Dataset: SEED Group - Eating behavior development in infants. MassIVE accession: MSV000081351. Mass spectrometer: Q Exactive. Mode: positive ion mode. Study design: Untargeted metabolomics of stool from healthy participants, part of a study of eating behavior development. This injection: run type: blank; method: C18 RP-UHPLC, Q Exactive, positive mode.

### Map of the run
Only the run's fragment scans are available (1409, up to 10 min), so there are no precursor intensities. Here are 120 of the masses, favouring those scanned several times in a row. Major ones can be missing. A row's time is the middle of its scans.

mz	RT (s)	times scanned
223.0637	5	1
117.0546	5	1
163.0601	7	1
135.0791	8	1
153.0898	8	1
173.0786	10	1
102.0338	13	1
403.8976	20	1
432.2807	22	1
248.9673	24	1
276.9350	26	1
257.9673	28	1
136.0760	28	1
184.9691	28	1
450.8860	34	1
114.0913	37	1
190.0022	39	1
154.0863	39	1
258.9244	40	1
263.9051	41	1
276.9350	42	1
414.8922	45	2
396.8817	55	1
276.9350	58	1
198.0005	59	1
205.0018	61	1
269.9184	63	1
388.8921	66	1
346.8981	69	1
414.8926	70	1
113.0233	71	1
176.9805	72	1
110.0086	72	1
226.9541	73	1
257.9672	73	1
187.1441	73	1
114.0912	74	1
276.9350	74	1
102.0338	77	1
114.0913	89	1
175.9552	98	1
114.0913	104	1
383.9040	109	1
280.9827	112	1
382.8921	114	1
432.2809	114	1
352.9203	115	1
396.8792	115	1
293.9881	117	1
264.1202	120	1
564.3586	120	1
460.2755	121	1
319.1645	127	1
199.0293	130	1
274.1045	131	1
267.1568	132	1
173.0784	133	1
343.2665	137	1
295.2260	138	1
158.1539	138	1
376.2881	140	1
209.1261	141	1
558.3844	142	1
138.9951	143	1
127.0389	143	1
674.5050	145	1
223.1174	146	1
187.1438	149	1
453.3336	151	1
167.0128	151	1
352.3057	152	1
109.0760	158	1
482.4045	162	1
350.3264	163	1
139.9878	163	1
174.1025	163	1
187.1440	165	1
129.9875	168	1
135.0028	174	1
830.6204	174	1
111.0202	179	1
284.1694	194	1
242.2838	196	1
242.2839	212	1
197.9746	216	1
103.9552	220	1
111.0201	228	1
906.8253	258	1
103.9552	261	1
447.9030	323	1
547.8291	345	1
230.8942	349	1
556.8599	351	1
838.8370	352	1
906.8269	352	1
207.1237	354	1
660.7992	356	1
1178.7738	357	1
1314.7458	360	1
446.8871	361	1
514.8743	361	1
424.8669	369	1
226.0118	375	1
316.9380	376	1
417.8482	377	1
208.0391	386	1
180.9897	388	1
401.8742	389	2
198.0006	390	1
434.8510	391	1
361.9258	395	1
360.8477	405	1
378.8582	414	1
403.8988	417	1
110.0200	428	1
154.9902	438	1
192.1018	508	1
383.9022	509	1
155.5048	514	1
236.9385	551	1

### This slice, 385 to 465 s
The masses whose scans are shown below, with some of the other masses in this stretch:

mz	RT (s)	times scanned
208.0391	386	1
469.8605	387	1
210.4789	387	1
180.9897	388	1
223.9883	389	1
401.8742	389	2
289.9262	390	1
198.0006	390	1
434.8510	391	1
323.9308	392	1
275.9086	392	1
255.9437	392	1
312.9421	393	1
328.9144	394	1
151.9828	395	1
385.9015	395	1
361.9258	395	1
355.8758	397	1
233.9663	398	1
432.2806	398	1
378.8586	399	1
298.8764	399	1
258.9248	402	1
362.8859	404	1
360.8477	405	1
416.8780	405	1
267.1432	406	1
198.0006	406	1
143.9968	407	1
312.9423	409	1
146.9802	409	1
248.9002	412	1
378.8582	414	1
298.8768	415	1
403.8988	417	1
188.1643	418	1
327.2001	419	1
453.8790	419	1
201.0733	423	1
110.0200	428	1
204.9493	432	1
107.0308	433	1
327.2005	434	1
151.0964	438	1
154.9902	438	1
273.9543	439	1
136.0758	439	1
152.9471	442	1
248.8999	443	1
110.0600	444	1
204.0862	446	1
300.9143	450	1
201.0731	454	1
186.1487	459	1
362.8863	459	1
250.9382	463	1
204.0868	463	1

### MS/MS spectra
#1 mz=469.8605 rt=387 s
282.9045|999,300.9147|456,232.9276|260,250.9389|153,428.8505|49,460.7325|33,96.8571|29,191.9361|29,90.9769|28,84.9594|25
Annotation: Likely inorganic or metal-containing ion.

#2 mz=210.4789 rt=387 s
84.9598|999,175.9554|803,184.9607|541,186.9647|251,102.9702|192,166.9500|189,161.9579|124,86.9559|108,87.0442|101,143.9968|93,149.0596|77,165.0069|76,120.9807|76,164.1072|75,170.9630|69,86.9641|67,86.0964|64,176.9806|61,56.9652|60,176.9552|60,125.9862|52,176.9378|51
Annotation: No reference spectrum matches. Formula: undetermined.

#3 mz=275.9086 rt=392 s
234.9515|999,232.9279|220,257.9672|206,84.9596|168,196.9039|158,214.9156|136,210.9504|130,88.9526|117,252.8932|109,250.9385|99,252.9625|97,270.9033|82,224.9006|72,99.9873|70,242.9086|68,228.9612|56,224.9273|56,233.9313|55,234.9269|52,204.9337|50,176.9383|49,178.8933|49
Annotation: Likely inorganic or metal-containing ion.

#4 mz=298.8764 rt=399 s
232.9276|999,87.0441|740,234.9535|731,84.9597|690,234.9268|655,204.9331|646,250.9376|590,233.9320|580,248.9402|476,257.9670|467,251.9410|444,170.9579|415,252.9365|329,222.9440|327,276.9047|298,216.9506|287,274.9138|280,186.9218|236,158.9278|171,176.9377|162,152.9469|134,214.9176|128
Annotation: Likely inorganic or metal-containing ion.

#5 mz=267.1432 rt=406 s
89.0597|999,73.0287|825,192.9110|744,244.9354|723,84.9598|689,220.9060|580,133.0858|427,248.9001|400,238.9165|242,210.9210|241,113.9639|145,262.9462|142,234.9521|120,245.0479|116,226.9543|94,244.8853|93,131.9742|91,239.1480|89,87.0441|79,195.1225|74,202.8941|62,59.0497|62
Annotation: Ion formula probably C11H23O7+. This spectrum alone may not be enough to confirm it. Much of the strong signal is not assigned to this ion.

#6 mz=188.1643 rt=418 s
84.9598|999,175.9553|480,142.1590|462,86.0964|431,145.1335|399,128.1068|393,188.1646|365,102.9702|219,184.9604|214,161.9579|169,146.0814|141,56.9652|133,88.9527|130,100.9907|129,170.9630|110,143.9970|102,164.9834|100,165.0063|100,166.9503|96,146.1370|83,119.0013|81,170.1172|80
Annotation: C10H22NO2+; most likely C10H21NO2 as [M+H]+. No structure assigned. Much of the strong signal is not assigned to this ion.

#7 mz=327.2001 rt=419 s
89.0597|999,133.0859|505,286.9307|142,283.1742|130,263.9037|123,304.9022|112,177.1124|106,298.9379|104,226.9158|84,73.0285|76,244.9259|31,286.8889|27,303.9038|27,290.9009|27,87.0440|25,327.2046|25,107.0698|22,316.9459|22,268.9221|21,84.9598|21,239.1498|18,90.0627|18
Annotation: C14H30O8, seen as [M+H]+; assigned to heptaethylene glycol, OCCOCCOCCOCCOCCOCCOCCO.
Possible structures for C14H30O8 [M+H]+ (probability):
  heptaethylene glycol, OCCOCCOCCOCCOCCOCCOCCO 0.95
  none of these 0.05
Assigned peaks:
  73.0285 C3H5O2+
  89.0597 C4H9O2+ (piece *CCOCCO)
  133.0859 C6H13O3+ (piece *CCOCCOCCO)
  177.1124 C8H17O4+ (piece *CCOCCOCCOCCO)
  283.1742 C12H27O7+ (loss of C2H4O)
  327.2046 C14H31O8+ (precursor)

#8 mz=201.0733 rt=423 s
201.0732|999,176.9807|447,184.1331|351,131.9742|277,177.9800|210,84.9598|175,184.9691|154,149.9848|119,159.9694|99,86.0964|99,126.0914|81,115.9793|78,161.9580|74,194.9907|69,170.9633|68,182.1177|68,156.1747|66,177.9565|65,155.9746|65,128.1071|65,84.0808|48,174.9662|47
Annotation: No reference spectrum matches. Formula: undetermined.

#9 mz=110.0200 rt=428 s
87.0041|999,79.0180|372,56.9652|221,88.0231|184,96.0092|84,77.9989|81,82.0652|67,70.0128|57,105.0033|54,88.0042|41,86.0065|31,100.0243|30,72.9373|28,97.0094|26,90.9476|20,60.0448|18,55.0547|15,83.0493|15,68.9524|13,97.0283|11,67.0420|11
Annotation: Likely inorganic or metal-containing ion. A better scan would help confirm this.

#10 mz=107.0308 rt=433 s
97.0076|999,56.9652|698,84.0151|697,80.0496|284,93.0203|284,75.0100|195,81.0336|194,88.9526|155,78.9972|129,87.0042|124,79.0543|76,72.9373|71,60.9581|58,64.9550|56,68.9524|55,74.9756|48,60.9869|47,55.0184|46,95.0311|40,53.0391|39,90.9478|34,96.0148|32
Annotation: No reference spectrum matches. Formula: undetermined.

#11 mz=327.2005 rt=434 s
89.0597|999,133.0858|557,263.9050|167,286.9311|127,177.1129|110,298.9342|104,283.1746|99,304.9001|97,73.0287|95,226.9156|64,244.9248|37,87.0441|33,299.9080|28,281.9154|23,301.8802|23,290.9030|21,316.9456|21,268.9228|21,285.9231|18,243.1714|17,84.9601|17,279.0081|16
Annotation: Ion formula probably C14H31O8+. Another ion of the same compound would help confirm this.
Assigned peaks:
  73.0287 C3H5O2+
  89.0597 C4H9O2+
  133.0858 C6H13O3+
  177.1129 C8H17O4+
  283.1746 C12H27O7+ (loss of C2H4O)

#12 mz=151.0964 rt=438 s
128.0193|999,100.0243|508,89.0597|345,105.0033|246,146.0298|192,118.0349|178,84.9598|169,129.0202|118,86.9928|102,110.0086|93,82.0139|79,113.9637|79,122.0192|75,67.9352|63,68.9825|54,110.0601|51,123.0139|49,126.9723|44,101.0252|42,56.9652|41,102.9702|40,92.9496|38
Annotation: Ion formula probably C6H15O4+. Possibly formed in the source. Much of the strong signal is not assigned to this ion.

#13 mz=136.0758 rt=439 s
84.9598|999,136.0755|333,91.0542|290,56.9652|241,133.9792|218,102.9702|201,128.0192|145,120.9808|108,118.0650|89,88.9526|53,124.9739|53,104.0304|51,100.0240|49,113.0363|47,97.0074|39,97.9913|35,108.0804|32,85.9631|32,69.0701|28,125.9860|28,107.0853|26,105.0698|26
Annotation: Composition C8H10NO+; not identified further. Much of the strong signal is not assigned to this ion.

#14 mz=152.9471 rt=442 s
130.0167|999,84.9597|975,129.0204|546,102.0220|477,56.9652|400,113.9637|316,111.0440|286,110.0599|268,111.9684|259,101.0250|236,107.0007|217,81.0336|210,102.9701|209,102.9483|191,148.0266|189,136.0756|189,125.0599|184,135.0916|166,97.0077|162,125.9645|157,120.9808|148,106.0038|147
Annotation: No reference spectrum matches. Formula: undetermined.

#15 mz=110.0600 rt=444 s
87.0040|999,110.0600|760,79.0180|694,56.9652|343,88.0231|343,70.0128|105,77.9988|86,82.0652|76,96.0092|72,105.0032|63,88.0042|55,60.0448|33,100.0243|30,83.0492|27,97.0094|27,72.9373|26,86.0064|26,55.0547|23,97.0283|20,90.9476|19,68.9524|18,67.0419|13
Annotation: Composition C6H8NO+; not identified further. Possibly formed in the source. Much of the strong signal is not assigned to this ion.

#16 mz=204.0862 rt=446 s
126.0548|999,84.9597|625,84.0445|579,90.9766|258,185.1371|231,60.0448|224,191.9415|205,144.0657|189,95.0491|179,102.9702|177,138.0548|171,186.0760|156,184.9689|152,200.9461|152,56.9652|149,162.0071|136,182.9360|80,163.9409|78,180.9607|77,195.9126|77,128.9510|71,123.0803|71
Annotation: Composition C8H14NO5+; not identified further.
Assigned peaks:
  60.0448 C2H6NO+
  84.0445 C4H6NO+
  95.0491 C6H7O+
  126.0548 C6H8NO2+ (loss of C2H6O3)
  138.0548 C7H8NO2+
  144.0657 C6H10NO3+ (loss of C2H4O2)
  186.0760 C8H12NO4+ (loss of H2O)

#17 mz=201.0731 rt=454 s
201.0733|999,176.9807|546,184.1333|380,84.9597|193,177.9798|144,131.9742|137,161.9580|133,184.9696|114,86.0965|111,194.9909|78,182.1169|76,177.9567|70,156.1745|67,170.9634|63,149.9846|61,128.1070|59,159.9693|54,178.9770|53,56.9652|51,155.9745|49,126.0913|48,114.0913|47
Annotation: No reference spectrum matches. Formula: undetermined.

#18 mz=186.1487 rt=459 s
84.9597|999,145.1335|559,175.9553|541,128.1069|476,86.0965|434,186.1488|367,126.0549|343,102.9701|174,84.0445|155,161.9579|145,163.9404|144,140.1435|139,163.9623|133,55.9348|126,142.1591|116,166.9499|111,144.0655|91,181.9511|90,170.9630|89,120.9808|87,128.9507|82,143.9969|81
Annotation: Composition C10H20NO2+; not identified further. Much of the strong signal is not assigned to this ion.

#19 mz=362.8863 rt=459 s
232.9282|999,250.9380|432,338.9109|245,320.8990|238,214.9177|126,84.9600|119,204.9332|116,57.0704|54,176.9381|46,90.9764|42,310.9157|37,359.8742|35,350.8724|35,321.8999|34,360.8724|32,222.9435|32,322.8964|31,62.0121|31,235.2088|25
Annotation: Likely inorganic or metal-containing ion.

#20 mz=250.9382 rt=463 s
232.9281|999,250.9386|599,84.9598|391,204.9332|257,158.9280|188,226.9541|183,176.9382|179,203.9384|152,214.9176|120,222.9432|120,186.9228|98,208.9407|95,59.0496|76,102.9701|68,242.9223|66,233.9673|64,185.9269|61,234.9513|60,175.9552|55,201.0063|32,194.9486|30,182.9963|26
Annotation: Likely inorganic or metal-containing ion.

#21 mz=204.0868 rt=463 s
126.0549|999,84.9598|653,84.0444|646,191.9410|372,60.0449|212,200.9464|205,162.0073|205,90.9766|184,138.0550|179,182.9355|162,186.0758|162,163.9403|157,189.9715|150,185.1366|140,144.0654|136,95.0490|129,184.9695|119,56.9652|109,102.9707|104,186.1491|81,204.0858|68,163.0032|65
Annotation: Composition C8H14NO5+; not identified further.

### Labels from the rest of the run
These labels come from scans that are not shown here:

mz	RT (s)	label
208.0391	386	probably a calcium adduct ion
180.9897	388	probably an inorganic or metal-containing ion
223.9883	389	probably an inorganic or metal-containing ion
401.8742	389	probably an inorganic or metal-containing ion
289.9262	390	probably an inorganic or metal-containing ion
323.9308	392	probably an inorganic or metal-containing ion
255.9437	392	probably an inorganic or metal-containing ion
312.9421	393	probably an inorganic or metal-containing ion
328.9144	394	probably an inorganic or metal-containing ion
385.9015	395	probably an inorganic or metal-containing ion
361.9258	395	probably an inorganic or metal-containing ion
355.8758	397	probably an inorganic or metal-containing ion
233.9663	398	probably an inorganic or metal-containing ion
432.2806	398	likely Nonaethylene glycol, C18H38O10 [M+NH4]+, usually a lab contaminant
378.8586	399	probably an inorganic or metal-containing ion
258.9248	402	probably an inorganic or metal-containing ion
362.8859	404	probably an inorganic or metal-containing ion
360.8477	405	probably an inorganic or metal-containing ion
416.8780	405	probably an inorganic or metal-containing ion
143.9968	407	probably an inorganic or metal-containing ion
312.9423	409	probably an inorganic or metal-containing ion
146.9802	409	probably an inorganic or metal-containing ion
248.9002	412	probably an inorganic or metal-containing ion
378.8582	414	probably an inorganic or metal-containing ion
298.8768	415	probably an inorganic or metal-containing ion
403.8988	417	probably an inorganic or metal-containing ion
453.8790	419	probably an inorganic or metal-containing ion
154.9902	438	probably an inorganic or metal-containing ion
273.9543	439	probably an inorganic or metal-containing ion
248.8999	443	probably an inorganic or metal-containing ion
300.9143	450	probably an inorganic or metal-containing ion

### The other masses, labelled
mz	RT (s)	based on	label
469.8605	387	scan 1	probably an inorganic or metal-containing ion
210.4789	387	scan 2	unknown
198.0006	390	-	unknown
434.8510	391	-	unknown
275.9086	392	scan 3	probably an inorganic or metal-containing ion
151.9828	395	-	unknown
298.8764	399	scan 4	probably an inorganic or metal-containing ion
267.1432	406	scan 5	tentatively C11H23O7+ (the spectrum may be mixed)
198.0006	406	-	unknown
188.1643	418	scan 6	probably C10H21NO2 [M+H]+ (the spectrum may be mixed)
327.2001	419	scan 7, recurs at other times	heptaethylene glycol, C14H30O8 [M+H]+, usually a lab contaminant (perhaps background, or a peak's tail)
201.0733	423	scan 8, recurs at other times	unknown (perhaps background, or a peak's tail)
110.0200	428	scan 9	probably an inorganic or metal-containing ion
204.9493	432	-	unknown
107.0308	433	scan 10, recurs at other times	unknown (perhaps background, or a peak's tail)
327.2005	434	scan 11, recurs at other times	tentatively C14H31O8+ (perhaps background, or a peak's tail)
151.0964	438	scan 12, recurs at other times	tentatively C6H15O4+ (the spectrum may be mixed) (perhaps background, or a peak's tail)
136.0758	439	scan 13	probably C8H10NO+ (the spectrum may be mixed)
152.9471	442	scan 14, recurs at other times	unknown (perhaps background, or a peak's tail)
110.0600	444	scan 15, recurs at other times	probably C6H8NO+ (the spectrum may be mixed) (perhaps background, or a peak's tail)
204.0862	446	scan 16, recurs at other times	C8H14NO5+ (perhaps background, or a peak's tail)
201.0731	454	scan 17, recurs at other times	unknown (perhaps background, or a peak's tail)
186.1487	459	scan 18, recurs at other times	probably C10H20NO2+ (the spectrum may be mixed) (perhaps background, or a peak's tail)
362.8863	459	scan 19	probably an inorganic or metal-containing ion
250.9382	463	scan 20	probably an inorganic or metal-containing ion
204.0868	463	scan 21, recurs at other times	probably C8H14NO5+ (perhaps background, or a peak's tail)